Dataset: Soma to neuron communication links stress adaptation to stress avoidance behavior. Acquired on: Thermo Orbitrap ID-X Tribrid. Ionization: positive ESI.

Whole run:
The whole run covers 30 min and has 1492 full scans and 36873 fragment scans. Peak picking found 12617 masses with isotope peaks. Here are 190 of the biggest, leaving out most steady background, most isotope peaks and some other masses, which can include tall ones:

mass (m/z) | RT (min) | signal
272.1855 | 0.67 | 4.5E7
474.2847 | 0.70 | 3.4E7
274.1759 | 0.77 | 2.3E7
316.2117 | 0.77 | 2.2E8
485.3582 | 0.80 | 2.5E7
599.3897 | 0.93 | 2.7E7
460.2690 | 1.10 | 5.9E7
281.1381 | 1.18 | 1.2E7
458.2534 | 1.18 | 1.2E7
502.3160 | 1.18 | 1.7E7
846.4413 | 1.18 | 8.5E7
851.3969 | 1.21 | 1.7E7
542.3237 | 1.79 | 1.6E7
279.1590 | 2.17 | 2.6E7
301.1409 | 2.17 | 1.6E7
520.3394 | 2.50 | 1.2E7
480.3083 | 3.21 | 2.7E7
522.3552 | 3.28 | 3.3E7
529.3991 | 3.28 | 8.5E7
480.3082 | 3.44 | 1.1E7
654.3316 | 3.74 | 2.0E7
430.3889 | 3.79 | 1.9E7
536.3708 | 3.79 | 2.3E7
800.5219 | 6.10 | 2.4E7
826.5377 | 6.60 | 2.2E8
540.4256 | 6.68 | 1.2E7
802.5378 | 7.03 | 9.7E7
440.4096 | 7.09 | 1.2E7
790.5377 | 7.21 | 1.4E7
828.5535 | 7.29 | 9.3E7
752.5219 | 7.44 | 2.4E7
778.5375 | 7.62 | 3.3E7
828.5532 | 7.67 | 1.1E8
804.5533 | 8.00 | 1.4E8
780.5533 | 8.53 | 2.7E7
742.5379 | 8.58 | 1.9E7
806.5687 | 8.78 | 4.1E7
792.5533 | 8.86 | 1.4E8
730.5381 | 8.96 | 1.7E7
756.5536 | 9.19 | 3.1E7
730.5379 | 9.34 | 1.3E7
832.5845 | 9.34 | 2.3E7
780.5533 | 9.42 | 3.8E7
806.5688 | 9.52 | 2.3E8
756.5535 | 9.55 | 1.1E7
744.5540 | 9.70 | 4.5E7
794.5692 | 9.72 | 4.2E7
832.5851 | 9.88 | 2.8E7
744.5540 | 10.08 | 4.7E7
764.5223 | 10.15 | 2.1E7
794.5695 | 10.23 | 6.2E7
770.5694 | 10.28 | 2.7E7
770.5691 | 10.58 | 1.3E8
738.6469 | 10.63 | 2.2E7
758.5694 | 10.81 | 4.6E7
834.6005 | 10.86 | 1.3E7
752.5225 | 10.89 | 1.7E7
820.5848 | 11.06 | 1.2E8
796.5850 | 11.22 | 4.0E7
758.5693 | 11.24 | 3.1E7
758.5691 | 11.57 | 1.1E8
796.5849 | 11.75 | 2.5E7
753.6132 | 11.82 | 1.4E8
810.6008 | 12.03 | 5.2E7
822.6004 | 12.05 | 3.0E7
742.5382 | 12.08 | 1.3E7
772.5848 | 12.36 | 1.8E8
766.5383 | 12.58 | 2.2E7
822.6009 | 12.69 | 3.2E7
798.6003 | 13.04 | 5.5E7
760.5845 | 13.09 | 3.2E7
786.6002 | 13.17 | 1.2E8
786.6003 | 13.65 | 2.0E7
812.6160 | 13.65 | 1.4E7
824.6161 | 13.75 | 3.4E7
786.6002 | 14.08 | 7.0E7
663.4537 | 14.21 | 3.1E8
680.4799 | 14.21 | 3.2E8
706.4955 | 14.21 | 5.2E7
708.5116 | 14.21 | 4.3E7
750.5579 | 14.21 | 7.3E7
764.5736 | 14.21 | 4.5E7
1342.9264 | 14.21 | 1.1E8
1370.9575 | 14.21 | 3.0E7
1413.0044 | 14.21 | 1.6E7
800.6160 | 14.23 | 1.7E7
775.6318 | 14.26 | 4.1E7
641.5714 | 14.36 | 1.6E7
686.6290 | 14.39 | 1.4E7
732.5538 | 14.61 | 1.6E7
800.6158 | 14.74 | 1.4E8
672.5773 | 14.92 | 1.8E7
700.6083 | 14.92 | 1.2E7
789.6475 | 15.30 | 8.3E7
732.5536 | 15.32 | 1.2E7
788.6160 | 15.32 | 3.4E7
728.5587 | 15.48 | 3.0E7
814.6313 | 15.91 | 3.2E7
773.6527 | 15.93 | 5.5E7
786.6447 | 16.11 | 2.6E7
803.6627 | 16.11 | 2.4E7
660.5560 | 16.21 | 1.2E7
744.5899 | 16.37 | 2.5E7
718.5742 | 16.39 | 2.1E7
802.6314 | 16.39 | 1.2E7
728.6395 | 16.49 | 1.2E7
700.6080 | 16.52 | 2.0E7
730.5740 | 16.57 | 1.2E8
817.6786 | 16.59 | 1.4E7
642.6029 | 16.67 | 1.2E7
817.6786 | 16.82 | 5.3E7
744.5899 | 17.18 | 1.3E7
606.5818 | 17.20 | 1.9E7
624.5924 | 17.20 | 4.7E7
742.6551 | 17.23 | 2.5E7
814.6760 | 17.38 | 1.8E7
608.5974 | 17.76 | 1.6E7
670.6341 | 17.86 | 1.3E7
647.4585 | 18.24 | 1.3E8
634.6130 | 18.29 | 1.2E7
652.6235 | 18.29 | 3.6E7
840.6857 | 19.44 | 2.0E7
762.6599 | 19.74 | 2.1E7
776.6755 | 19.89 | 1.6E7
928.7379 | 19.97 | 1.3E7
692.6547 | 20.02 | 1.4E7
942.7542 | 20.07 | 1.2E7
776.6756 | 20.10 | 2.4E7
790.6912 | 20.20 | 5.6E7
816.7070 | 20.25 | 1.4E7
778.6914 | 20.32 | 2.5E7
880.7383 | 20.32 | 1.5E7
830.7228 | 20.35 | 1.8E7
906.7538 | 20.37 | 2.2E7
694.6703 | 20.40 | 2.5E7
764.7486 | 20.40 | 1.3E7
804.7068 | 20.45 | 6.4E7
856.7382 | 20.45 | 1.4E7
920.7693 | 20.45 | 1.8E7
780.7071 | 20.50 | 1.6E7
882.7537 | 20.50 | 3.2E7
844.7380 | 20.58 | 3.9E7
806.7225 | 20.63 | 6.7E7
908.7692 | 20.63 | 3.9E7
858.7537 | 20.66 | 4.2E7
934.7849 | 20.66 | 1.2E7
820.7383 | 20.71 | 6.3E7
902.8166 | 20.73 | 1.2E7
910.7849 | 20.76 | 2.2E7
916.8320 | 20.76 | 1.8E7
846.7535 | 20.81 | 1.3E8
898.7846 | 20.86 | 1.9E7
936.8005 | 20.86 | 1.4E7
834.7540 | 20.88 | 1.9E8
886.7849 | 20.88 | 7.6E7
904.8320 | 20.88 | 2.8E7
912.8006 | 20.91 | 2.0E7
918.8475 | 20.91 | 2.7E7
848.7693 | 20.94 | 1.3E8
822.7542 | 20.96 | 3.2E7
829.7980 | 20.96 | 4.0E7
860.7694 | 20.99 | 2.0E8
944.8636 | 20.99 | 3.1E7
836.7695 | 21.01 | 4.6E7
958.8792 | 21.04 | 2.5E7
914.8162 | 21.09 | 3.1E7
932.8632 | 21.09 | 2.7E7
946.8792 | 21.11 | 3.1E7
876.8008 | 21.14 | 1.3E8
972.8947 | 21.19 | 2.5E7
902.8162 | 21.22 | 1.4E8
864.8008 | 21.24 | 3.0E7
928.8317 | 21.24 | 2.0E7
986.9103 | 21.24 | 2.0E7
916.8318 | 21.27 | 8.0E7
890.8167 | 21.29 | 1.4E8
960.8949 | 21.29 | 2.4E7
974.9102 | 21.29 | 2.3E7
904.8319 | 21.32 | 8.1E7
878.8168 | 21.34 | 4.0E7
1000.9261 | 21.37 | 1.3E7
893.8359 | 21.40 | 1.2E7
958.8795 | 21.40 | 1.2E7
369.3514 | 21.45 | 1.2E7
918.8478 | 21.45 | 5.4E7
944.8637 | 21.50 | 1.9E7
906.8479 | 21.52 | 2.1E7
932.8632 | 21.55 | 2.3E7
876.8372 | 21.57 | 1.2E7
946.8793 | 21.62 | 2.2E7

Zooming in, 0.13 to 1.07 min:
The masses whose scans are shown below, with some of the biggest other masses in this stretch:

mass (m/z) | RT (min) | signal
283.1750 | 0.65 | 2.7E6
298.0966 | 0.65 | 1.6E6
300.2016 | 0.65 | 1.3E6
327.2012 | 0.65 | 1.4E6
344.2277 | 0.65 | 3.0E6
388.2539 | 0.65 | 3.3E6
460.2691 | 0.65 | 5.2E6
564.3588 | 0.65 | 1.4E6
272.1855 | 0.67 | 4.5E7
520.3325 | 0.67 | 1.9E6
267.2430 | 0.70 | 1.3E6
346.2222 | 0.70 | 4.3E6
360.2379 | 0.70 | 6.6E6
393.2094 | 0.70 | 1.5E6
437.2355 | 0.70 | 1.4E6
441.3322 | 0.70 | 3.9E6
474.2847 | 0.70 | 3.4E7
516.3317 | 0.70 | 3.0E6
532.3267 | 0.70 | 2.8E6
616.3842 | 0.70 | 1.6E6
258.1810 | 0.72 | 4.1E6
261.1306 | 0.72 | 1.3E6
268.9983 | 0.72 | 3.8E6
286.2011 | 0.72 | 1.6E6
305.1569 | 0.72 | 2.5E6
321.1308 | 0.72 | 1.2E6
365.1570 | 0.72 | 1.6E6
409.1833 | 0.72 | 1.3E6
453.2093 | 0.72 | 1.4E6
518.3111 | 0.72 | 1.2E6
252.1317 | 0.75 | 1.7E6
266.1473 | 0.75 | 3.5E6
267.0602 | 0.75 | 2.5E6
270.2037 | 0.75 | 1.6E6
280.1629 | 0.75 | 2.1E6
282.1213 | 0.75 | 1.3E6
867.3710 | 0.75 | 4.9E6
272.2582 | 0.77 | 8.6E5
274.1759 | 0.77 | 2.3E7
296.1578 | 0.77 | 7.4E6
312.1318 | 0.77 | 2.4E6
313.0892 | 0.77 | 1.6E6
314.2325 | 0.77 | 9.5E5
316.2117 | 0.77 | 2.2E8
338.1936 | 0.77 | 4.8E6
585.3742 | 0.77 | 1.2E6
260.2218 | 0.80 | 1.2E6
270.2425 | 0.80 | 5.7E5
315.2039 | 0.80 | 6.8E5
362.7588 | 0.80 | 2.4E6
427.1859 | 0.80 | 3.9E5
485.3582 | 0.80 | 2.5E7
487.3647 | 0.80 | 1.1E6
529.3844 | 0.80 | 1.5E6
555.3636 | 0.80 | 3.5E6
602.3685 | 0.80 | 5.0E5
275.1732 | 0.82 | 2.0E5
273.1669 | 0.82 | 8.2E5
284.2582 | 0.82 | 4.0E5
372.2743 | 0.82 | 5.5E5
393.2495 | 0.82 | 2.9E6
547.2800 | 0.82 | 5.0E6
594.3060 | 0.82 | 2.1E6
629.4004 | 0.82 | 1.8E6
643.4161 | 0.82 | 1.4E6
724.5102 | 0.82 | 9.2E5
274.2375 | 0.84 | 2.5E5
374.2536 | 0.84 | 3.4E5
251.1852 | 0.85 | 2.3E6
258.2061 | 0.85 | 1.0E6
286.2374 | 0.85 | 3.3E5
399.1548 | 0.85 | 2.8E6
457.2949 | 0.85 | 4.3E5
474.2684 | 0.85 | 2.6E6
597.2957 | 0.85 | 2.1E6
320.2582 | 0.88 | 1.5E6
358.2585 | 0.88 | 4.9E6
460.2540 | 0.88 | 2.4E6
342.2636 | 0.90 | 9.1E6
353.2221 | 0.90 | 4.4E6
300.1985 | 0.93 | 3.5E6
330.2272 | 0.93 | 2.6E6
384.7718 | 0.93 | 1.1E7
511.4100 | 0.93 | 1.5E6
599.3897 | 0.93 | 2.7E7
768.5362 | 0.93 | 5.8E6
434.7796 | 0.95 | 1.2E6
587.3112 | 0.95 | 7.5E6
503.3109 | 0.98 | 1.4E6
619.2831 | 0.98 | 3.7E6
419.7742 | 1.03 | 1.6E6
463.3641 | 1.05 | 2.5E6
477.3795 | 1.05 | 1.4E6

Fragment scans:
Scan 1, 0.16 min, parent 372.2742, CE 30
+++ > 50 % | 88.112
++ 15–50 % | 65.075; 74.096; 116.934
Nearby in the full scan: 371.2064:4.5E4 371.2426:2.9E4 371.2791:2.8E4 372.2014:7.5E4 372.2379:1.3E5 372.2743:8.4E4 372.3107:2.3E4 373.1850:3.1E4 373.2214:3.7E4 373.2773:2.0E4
Tentative composition C20H38NO5+. Estimated probability 0.83. The spectrum may be mixed.

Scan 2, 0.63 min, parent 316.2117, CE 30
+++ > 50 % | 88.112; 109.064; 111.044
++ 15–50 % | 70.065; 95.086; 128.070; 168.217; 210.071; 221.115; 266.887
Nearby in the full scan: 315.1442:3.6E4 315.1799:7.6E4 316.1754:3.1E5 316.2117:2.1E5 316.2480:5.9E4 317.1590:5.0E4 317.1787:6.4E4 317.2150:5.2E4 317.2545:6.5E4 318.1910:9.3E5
Ion formula C16H30NO5+; adduct and structure open. Estimated probability 0.96.
Peaks: m/z 128.070 C6H10NO2+ | m/z 111.044 C6H7O2+ | m/z 109.064 C7H9O+ | m/z 95.086 C7H11+ | m/z 88.112 C5H14N+ | m/z 70.065 C4H8N+

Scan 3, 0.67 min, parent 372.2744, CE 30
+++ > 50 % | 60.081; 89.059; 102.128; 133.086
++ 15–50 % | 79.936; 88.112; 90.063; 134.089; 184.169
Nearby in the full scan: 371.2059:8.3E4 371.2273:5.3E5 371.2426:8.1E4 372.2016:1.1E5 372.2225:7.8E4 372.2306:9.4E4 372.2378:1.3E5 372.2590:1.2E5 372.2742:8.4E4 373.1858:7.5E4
Ion formula C20H38NO5+; adduct and structure open. Estimated probability 0.93.
Peaks: m/z 184.169 C11H22NO+ | m/z 102.128 C6H16N+ | m/z 88.112 C5H14N+ | m/z 60.081 C3H10N+

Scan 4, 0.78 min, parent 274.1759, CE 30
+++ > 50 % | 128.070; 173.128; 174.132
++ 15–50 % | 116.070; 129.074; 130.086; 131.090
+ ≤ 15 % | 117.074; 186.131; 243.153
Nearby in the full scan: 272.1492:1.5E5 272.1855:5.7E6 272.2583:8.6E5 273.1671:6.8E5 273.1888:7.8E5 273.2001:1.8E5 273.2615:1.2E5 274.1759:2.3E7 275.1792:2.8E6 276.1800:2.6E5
Tentative composition C12H24N3O4+. A better scan would help confirm this.

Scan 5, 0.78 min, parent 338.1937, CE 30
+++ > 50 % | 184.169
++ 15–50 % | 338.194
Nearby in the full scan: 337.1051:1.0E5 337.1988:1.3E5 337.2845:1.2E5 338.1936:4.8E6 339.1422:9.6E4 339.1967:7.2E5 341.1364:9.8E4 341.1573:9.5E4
[M+Na]+ of C16H29NO5; a weak lead is COC(=O)CCC(=O)OCCN1C(C)(C)CC(O)CC1(C)C or something close to it. Another ion of the same compound would help confirm this. Estimated probability 0.51.
Peaks: m/z 338.194 precursor | m/z 184.169 C11H22NO+

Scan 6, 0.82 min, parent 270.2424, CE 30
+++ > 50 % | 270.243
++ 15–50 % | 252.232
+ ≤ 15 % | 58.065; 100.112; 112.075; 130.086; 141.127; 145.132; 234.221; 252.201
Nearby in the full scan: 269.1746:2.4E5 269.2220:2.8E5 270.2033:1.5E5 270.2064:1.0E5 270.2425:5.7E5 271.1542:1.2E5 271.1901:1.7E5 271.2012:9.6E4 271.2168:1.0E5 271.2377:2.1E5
Likely formula C16H31NO2 ([M+H]+, ion C16H32NO2+). Estimated probability 0.85.
Peaks: m/z 270.243 precursor | m/z 252.232 C16H30NO+ loss of H2O | m/z 234.221 C16H28N+ loss of 2 H2O | m/z 141.127 C9H17O+ | m/z 130.086 C6H12NO2+ | m/z 112.075 C6H10NO+ | m/z 100.112 C6H14N+ | m/z 58.065 C3H8N+

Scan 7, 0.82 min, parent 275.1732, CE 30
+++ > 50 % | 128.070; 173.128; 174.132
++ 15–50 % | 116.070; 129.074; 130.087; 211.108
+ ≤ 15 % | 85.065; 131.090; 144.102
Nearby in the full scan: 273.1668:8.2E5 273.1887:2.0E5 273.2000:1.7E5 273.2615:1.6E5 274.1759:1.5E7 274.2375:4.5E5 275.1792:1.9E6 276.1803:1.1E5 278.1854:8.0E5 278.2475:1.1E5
Small ions: 173.128 C8H17N2O2+, 144.102 C7H14NO2+, 128.070 C6H10NO2+, 116.070 C5H10NO2+, 85.065 C5H9O+. No confident formula. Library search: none. The spectrum may be mixed.

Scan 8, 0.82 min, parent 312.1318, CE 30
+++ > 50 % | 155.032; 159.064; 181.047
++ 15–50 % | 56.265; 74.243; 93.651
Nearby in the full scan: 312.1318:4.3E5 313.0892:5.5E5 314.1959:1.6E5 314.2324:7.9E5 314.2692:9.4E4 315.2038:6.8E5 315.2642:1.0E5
Appears at about the same time as scan 4, and together they fit one molecule, C12H23N3O4, as [M+H]+ there and [M+K]+ here. The ion is then C12H23KN3O4+.

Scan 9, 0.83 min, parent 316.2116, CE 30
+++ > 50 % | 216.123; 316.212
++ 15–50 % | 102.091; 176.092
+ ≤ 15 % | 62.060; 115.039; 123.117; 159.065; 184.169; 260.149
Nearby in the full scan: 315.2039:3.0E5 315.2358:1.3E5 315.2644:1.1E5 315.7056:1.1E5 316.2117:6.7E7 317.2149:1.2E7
Elutes with scan 5, and together they fit one molecule, C16H29NO5, as [M+Na]+ there and [M+H]+ here. Tentatively COC(=O)CCC(=O)OCCN1C(C)(C)CC(O)CC1(C)C (C16H29NO5, [M+H]+). Estimated probability 0.63.
Possible structures for C16H29NO5 [M+H]+ (probability): COC(=O)CCC(=O)OCCN1C(C)(C)CC(O)CC1(C)C, p=0.63 | C=C(CC(=O)OC)OOCCN1C(C)(C)CC(O)CC1(C)C, p=0.06 | COC(=O)CCC(=O)OCCN1C(C)(C)CCC(O)C1(C)C, p=0.03 | something else, p=0.28
Peaks: m/z 316.212 precursor | m/z 216.123 C10H18NO4+ | m/z 176.092 C7H14NO4+ | m/z 159.065 C7H11O4+ | m/z 123.117 C9H15+ | m/z 102.091 C5H12NO+

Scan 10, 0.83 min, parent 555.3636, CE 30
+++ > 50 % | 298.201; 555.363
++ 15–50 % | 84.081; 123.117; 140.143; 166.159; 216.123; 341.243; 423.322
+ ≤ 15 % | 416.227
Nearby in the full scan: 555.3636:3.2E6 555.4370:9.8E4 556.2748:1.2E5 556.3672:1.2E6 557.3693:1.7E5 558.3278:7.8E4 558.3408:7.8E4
Likely formula C29H50N2O8 ([M+H]+, ion C29H51N2O8+). A better scan would help confirm this. Estimated probability 0.83.
Peaks: m/z 555.363 precursor | m/z 423.322 C24H43N2O4+ | m/z 416.227 C20H34NO8+ | m/z 341.243 C18H33N2O4+ | m/z 298.201 C16H28NO4+ | m/z 216.123 C10H18NO4+ | m/z 166.159 C11H20N+ | m/z 140.143 C9H18N+ | m/z 123.117 C9H15+ | m/z 84.081 C5H10N+

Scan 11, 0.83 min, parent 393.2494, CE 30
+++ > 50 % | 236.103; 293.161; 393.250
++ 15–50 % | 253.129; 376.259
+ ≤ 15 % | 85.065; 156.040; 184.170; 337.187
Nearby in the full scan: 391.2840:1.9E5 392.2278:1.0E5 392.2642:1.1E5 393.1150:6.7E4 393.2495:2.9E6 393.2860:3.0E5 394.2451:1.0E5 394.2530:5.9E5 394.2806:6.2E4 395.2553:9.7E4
Likely formula C20H32N4O4 ([M+H]+, ion C20H33N4O4+). Estimated probability 0.88.
Peaks: m/z 393.250 precursor | m/z 293.161 C14H21N4O3+ | m/z 253.129 C11H17N4O3+ | m/z 236.103 C11H14N3O3+ | m/z 184.170 C11H22NO+ | m/z 156.040 C5H6N3O3+

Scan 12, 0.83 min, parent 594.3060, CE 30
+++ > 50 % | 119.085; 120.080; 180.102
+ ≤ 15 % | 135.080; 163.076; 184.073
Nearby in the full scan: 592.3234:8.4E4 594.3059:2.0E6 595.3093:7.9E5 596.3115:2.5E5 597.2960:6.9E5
Small ions: 135.080 C9H11O+, 120.080 C8H10N+, 119.085 C9H11+. Commonly read as 120.080 (phenylalanine immonium), though other structures fit. No confident formula. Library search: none.

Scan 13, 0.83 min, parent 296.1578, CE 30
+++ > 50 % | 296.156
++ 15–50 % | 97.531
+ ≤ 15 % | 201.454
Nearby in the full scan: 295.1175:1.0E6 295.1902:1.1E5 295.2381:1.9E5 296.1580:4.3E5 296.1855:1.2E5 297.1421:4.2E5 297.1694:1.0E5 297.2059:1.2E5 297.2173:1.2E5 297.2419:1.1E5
Elutes with scan 4, and together they fit one molecule, C12H23N3O4, as [M+H]+ there and [M+Na]+ here. That would make the ion C12H23N3NaO4+.

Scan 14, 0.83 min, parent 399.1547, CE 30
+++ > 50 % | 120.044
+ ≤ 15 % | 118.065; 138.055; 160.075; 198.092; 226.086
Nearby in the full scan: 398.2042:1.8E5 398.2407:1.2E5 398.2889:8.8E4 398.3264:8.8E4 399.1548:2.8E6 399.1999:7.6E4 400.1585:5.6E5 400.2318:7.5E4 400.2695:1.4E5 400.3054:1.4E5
Tentatively Nc1ccccc1C(=O)OCC1OC(n2ccc3ccccc32)C(O)C(O)C1O (C21H22N2O6, [M+H]+). Estimated probability 0.66.
Possible structures for C21H22N2O6 [M+H]+ (probability): Nc1ccccc1C(=O)OCC1OC(n2ccc3ccccc32)C(O)C(O)C1O, p=0.66 | something else, p=0.34
Peaks: m/z 226.086 C14H12NO2+ | m/z 198.092 C13H12NO+ | m/z 160.075 C10H10NO+ | m/z 138.055 C7H8NO2+ | m/z 120.044 C7H6NO+ | m/z 118.065 C8H8N+

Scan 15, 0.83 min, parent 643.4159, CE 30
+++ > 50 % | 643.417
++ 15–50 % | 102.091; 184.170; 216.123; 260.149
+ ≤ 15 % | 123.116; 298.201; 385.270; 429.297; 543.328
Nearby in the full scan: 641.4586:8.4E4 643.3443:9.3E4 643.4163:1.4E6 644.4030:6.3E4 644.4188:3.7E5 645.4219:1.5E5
Small ions: 102.091 C5H12NO+. No confident formula. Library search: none.

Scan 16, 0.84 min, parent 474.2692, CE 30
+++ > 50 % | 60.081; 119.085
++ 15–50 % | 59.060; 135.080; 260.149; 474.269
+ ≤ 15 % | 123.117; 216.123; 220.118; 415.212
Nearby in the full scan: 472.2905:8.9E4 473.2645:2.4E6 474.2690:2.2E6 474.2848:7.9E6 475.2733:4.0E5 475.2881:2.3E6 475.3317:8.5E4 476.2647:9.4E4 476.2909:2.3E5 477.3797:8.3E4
Formula candidates: C23H40NO9+ 0.73. Under C23H40NO9+: assigned product ions: 260.149 C12H22NO5+, 220.118 C9H18NO5+, 216.123 C10H18NO4+, 135.080 C9H11O+, 123.117 C9H15+, 119.085 C9H11+. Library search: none. The spectrum may be mixed.

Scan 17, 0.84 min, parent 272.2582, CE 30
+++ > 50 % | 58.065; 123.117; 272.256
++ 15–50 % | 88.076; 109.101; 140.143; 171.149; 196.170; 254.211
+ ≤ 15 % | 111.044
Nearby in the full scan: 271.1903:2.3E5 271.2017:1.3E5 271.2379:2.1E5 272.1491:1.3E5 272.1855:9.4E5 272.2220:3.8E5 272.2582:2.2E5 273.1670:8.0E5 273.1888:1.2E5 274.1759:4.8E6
Likely formula C16H33NO2 ([M+H]+, ion C16H34NO2+). Estimated probability 0.72. The spectrum may be mixed.
Peaks: m/z 272.256 precursor | m/z 140.143 C9H18N+ | m/z 123.117 C9H15+ | m/z 109.101 C8H13+ | m/z 88.076 C4H10NO+ | m/z 58.065 C3H8N+

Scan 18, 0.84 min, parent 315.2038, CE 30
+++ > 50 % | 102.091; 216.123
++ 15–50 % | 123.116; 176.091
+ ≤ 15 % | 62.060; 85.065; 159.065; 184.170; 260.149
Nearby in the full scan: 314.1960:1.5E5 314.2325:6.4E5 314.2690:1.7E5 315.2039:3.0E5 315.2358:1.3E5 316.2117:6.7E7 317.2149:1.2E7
Small ions: 123.116 C9H15+, 102.091 C5H12NO+. No confident formula. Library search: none. The spectrum may be mixed.

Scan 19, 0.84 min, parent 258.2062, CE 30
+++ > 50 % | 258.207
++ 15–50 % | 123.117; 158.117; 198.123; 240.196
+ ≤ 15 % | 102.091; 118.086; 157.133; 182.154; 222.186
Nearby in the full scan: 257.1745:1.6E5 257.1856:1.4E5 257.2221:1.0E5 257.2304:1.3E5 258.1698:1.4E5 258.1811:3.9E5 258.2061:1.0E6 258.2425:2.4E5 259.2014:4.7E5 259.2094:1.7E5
Likely formula C14H27NO3 ([M+H]+, ion C14H28NO3+). Estimated probability 0.75.
Peaks: m/z 258.207 precursor | m/z 240.196 C14H26NO2+ loss of H2O | m/z 222.186 C14H24NO+ loss of 2 H2O | m/z 182.154 C11H20NO+ loss of C3H8O2 | m/z 158.117 C8H16NO2+ | m/z 123.117 C9H15+ | m/z 118.086 C5H12NO2+ | m/z 102.091 C5H12NO+

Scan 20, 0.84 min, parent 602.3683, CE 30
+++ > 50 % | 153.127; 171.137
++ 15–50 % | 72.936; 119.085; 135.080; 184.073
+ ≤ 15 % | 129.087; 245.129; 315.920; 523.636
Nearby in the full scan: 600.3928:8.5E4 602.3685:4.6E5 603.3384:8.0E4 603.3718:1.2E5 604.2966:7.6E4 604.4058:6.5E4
Small ions: 171.137 C10H19O2+, 153.127 C10H17O+, 135.080 C9H11O+, 119.085 C9H11+. No confident formula. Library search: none.

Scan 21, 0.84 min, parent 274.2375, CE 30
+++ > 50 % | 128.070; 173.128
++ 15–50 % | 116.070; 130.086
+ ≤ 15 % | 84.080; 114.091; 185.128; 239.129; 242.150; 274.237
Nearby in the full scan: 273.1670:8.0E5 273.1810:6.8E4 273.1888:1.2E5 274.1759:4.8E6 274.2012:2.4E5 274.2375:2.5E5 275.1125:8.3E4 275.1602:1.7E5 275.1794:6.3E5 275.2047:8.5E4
Tentative composition C15H32NO3+. A better scan would help confirm this. The spectrum may be mixed.

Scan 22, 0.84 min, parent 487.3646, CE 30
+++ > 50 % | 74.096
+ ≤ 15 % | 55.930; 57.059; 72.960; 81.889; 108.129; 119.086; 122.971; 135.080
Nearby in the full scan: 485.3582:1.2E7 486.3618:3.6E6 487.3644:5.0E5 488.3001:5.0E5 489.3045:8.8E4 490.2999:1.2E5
Tentative composition C26H49N2O6+. What was isolated is the M+2 isotope of that ion. Estimated probability 0.71.

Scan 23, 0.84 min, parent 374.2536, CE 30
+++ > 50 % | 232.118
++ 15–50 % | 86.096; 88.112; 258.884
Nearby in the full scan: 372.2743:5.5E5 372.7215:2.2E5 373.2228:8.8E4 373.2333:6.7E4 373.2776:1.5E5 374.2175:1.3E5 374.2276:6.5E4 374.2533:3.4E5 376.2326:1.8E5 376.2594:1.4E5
Tentative composition C19H36NO6+. A better scan would help confirm this. Estimated probability 0.71.
Possible structures for C19H35NO6 [M+H]+ (probability): Dodecanedioylcarnitine, C[N+](C)(C)C(CCC(=O)[O-])OC(=O)CCCCCCCCCCC(=O)O, p=0.11 | something else, p=0.89
Peaks: m/z 232.118 C10H18NO5+ | m/z 88.112 C5H14N+ | m/z 86.096 C5H12N+

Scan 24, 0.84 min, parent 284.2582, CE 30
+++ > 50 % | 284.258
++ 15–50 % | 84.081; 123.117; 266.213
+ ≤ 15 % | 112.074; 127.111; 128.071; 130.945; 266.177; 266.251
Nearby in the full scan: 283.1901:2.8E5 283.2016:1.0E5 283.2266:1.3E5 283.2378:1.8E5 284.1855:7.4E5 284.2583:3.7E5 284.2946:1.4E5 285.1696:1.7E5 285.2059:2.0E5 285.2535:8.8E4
Ion formula C17H34NO2+; adduct and structure open. A better scan would help confirm this. The spectrum may be mixed.

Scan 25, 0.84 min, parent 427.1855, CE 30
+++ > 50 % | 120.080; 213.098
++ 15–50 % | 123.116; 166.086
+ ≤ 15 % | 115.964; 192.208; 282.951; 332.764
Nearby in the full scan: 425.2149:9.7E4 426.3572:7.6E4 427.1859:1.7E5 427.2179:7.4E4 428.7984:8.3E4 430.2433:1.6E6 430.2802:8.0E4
Small ions: 166.086 C9H12NO2+, 123.116 C9H15+, 120.080 C8H10N+. Commonly read as 120.080 (phenylalanine immonium), though other structures fit. No confident formula. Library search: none.

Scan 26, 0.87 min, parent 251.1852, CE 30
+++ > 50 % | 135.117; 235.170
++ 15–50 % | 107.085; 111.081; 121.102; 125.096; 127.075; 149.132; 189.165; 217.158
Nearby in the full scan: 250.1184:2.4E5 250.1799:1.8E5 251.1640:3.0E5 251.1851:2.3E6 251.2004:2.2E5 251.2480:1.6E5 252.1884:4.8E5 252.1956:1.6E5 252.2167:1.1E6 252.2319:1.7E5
Tentative composition C12H27O5+. Estimated probability 0.80.
Peaks: m/z 149.132 C11H17+ | m/z 135.117 C10H15+ | m/z 127.075 C7H11O2+ | m/z 125.096 C8H13O+ | m/z 121.102 C9H13+ | m/z 111.081 C7H11O+ | m/z 107.085 C8H11+

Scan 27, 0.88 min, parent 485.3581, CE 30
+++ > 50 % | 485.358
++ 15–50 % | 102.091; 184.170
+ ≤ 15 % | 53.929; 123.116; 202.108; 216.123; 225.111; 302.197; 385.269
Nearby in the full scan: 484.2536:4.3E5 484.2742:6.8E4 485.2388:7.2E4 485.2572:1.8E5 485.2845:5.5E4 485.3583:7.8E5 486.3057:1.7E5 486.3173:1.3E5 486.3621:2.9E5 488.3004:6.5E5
Likely formula C26H48N2O6 ([M+H]+, ion C26H49N2O6+). Estimated probability 0.97. Likely class: Piperidines.
Possible structures for C26H48N2O6 [M+H]+ (probability): CC1(C)CC(OC(=O)CCC(=O)OC2CC(C)(C)N(CCO)C(C)(C)C2)CC(C)(C)N1CCO, p=0.49 | CCON1C(C)(C)CC(OC(=O)CCC(=O)OC2CC(C)(C)N(OCC)C(C)(C)C2)CC1(C)C, p=0.05 | something else, p=0.46
Peaks: m/z 485.358 precursor | m/z 385.269 C20H37N2O5+ | m/z 225.111 C12H17O4+ | m/z 216.123 C10H18NO4+ | m/z 202.108 C9H16NO4+ | m/z 184.170 C11H22NO+ | m/z 123.116 C9H15+ | m/z 102.091 C5H12NO+

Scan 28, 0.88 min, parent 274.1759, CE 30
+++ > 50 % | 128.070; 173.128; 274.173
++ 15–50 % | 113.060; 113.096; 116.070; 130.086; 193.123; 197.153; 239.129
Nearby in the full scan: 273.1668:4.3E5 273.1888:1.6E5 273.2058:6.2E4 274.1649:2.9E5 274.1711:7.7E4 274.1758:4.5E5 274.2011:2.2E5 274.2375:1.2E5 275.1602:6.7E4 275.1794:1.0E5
Small ions: 173.128 C8H17N2O2+, 130.086 C6H12NO2+, 128.070 C6H10NO2+, 116.070 C5H10NO2+, 113.096 C7H13O+, 113.060 C6H9O2+. No confident formula. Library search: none. The spectrum may be mixed.

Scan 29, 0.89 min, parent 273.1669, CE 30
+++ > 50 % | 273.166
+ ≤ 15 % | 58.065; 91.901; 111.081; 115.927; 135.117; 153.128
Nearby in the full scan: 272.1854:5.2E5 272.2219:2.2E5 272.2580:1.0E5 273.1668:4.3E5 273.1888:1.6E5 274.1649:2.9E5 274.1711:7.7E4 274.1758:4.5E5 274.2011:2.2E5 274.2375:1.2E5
Tentative composition C12H26NaO5+. Another ion of the same compound would help confirm this.

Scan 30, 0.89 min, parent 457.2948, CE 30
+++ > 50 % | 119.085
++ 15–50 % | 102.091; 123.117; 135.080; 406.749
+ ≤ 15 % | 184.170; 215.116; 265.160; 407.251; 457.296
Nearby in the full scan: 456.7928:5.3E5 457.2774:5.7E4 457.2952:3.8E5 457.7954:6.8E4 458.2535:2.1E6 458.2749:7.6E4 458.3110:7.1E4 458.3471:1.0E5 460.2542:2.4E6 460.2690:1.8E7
Tentative composition C28H41O5+. This spectrum alone may not be enough to confirm it. Estimated probability 0.71. The spectrum may be mixed.
Peaks: m/z 457.296 precursor | m/z 135.080 C9H11O+ | m/z 123.117 C9H15+ | m/z 119.085 C9H11+

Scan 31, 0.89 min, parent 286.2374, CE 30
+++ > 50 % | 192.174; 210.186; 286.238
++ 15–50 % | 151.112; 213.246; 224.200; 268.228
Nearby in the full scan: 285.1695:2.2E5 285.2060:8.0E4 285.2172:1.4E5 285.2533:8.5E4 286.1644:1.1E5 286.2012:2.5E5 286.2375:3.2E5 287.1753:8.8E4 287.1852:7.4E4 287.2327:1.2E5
Ion formula C16H32NO3+; adduct and structure open. Estimated probability 0.97.
Possible structures for C16H31NO3 [M+H]+ (probability): COCCOC1CCN(CC2(O)CCC(C)CC2)CC1, p=0.11 | CC1CCC(O)(CN2CCC(OCCCO)CC2)CC1, p=0.05 | something else, p=0.84
Peaks: m/z 286.238 precursor | m/z 224.200 C14H26NO+ loss of C2H6O2 | m/z 210.186 C13H24NO+ loss of C3H8O2 | m/z 192.174 C13H22N+ | m/z 151.112 C10H15O+

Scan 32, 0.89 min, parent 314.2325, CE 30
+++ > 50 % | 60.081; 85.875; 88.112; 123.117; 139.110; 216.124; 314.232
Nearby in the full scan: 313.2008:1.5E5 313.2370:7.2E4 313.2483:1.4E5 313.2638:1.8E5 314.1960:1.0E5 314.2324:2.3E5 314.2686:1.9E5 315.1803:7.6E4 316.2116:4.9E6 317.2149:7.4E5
Tentative composition C17H32NO4+. A better scan would help confirm this. Estimated probability 0.88. The spectrum may be mixed.
Peaks: m/z 314.232 precursor | m/z 123.117 C9H15+ | m/z 88.112 C5H14N+ | m/z 60.081 C3H10N+

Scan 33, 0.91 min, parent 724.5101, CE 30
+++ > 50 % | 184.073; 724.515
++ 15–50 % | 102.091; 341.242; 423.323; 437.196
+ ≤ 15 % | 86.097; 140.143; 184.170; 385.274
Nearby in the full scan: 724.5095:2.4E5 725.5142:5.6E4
Small ions: 140.143 C9H18N+, 102.091 C5H12NO+, 86.097 C5H12N+. No confident formula. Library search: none.

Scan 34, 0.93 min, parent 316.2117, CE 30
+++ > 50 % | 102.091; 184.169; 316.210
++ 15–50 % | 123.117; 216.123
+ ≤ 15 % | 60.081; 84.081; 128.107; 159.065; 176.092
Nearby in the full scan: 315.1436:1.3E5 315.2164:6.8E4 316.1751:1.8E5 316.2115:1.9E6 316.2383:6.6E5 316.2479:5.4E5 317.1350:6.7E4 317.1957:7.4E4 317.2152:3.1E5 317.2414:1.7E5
Appears at about the same time as scan 5, and the two masses fit one molecule, C16H29NO5, as [M+Na]+ there and [M+H]+ here. [M+H]+ of C16H29NO5; a weak lead is COC(=O)CCC(=O)OCCN1C(C)(C)CC(O)CC1(C)C or something close to it. Estimated probability 0.52.
Possible structures for C16H29NO5 [M+H]+ (probability): COC(=O)CCC(=O)OCCN1C(C)(C)CC(O)CC1(C)C, p=0.33 | C=C(CC(=O)OC)OOCCN1C(C)(C)CC(O)CC1(C)C, p=0.13 | CC1(C)CC(O)CC(C)(C)N1CCOC(=O)CCCC(=O)O (in silico), p=0.04 | something else, p=0.50
Peaks: m/z 316.210 precursor | m/z 216.123 C10H18NO4+ | m/z 184.169 C11H22NO+ | m/z 176.092 C7H14NO4+ | m/z 159.065 C7H11O4+ | m/z 128.107 C7H14NO+ | m/z 123.117 C9H15+ | m/z 102.091 C5H12NO+ | m/z 84.081 C5H10N+ | m/z 60.081 C3H10N+

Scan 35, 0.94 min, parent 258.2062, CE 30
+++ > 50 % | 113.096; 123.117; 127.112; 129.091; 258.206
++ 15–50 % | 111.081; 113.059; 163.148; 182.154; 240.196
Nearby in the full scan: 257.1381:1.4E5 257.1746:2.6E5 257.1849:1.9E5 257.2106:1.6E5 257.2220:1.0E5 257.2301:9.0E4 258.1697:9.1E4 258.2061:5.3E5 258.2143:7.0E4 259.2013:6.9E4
Tentative composition C14H28NO3+. Estimated probability 0.83.
Peaks: m/z 258.206 precursor | m/z 240.196 C14H26NO2+ loss of H2O | m/z 182.154 C11H20NO+ loss of C3H8O2 | m/z 163.148 C12H19+ | m/z 129.091 C7H13O2+ | m/z 127.112 C8H15O+ | m/z 123.117 C9H15+ | m/z 113.096 C7H13O+ | m/z 113.059 C6H9O2+ | m/z 111.081 C7H11O+

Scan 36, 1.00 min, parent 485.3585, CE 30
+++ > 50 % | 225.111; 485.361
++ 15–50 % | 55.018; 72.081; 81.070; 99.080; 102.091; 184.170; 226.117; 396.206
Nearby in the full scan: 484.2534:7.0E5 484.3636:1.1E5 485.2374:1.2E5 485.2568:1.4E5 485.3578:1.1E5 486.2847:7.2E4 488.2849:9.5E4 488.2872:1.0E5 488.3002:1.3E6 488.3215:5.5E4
Small ions: 102.091 C5H12NO+, 99.080 C6H11O+, 81.070 C6H9+, 72.081 C4H10N+, 55.018 C3H3O+. No confident formula. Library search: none. The spectrum may be mixed.

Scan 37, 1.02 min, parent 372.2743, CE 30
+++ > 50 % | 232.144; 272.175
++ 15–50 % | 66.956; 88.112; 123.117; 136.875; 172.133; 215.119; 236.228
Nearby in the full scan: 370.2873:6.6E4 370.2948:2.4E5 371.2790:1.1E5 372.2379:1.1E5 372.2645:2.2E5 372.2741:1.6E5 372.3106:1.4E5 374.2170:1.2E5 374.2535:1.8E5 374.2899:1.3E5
Tentative composition C20H38NO5+. A better scan would help confirm this. The spectrum may be mixed.

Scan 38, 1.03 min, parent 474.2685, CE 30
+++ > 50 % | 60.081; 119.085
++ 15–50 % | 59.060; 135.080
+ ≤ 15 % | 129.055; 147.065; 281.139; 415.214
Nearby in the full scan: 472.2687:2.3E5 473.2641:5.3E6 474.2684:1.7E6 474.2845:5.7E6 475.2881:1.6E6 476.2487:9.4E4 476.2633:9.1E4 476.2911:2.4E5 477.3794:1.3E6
Small ions: 135.080 C9H11O+, 119.085 C9H11+, 60.081 C3H10N+, 59.060 C2H7N2+. No confident formula. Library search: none. The spectrum may be mixed.

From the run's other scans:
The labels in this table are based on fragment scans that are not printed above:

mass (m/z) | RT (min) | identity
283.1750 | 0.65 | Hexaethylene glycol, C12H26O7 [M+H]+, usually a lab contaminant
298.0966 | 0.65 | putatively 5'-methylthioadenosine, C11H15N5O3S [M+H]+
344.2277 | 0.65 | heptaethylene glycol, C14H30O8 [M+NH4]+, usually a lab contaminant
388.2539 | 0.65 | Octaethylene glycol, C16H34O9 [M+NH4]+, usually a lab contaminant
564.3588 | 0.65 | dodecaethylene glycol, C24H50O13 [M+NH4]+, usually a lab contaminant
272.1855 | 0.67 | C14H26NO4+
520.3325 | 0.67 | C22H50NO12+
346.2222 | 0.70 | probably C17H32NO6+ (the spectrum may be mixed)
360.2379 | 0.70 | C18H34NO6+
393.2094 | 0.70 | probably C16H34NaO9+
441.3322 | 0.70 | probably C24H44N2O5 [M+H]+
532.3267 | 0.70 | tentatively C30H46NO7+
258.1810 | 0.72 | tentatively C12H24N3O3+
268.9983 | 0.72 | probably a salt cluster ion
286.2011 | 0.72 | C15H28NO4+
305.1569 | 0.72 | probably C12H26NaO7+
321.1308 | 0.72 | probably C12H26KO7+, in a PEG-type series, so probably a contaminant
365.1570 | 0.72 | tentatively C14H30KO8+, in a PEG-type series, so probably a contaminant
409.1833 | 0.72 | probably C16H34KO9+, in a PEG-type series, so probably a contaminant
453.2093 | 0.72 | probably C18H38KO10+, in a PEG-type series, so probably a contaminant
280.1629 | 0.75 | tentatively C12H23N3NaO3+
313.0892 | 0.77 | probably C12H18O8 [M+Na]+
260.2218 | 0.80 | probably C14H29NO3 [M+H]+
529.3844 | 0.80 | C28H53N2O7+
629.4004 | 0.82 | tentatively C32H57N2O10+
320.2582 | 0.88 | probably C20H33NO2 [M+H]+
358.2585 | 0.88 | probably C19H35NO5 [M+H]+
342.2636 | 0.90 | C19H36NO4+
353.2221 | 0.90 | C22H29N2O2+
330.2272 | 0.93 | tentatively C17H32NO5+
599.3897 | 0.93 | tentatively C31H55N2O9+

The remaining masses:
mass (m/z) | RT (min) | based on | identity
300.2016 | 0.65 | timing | probably [M+NH4]+ of the molecule that gives 283.1750 (Hexaethylene glycol), usually a lab contaminant
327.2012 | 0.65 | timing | probably [M+H]+ of the molecule that gives 344.2277 (heptaethylene glycol), usually a lab contaminant
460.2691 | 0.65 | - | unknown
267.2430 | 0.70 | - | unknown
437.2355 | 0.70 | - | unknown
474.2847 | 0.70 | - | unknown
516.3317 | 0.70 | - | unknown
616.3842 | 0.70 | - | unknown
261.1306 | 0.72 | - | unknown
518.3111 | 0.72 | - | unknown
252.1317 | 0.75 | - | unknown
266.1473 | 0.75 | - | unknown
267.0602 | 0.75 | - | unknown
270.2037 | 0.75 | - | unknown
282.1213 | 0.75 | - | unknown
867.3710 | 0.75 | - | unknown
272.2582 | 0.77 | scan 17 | probably C16H33NO2 [M+H]+ (the spectrum may be mixed)
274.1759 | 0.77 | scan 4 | tentatively C12H24N3O4+, which with 296.1578 and 312.1318 fits [M+H]+ of C12H23N3O4
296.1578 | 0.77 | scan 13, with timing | probably [M+Na]+ of the molecule that gives 274.1759 (tentatively C12H23N3O4)
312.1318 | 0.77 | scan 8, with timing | probably [M+K]+ of the molecule that gives 274.1759 (tentatively C12H23N3O4)
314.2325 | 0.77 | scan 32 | tentatively C17H32NO4+ (the spectrum may be mixed)
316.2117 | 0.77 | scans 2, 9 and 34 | tentatively COC(=O)CCC(=O)OCCN1C(C)(C)CC(O)CC1(C)C, C16H29NO5 [M+H]+, usually a lab contaminant
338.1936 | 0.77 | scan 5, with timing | probably [M+Na]+ of the molecule that gives 316.2117 (tentatively COC(=O)CCC(=O)OCCN1C(C)(C)CC(O)CC1(C)C), usually a lab contaminant
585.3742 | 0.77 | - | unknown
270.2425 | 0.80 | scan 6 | probably C16H31NO2 [M+H]+
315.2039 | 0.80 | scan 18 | unknown
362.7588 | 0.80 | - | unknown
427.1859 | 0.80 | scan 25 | unknown
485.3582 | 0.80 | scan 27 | probably C26H48N2O6 [M+H]+
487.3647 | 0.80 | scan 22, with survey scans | probably an isotope peak of 485.3582
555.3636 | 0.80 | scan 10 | probably C29H50N2O8 [M+H]+
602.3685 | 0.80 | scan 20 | unknown
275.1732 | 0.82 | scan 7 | unknown
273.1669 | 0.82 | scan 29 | tentatively C12H26NaO5+
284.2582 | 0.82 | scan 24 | probably C17H34NO2+ (the spectrum may be mixed)
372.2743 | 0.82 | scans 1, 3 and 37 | tentatively C20H38NO5+ (the spectrum may be mixed)
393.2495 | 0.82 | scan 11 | probably C20H32N4O4 [M+H]+
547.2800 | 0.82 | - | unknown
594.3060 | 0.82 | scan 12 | unknown
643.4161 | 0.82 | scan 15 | unknown
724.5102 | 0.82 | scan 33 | unknown
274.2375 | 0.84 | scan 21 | tentatively C15H32NO3+ (the spectrum may be mixed)
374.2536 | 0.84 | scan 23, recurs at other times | tentatively C19H36NO6+ (perhaps background, or a peak's tail)
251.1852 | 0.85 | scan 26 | tentatively C12H27O5+
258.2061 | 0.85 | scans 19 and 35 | probably C14H27NO3 [M+H]+
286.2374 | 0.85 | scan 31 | C16H32NO3+
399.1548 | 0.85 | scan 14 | tentatively Nc1ccccc1C(=O)OCC1OC(n2ccc3ccccc32)C(O)C(O)C1O, C21H22N2O6 [M+H]+
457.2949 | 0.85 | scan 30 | tentatively C28H41O5+ (the spectrum may be mixed)
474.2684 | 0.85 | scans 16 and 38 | unknown
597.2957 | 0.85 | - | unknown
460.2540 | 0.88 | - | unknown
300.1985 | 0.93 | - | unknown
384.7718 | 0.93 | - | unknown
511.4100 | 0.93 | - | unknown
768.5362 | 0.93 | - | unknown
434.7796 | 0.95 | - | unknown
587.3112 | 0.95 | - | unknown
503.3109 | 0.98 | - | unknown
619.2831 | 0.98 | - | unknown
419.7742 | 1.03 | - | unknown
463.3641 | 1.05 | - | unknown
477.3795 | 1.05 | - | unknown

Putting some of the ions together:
- At 0.65 min, 2 masses probably come from one molecule, heptaethylene glycol (C14H30O8), usually a lab contaminant: 344.2277 [M+NH4]+ and 327.2012 [M+H]+.
- At 0.65 min, 2 masses probably come from one molecule, Hexaethylene glycol (C12H26O7), usually a lab contaminant: 283.1750 [M+H]+ and 300.2016 [M+NH4]+.
- At 0.77 min, 2 masses probably come from one molecule, tentatively COC(=O)CCC(=O)OCCN1C(C)(C)CC(O)CC1(C)C (C16H29NO5), usually a lab contaminant: 316.2117 [M+H]+ and 338.1936 [M+Na]+.
- At 0.77 min, 3 masses probably come from one molecule, C12H23N3O4: 274.1759 [M+H]+, 296.1578 [M+Na]+ and 312.1318 [M+K]+.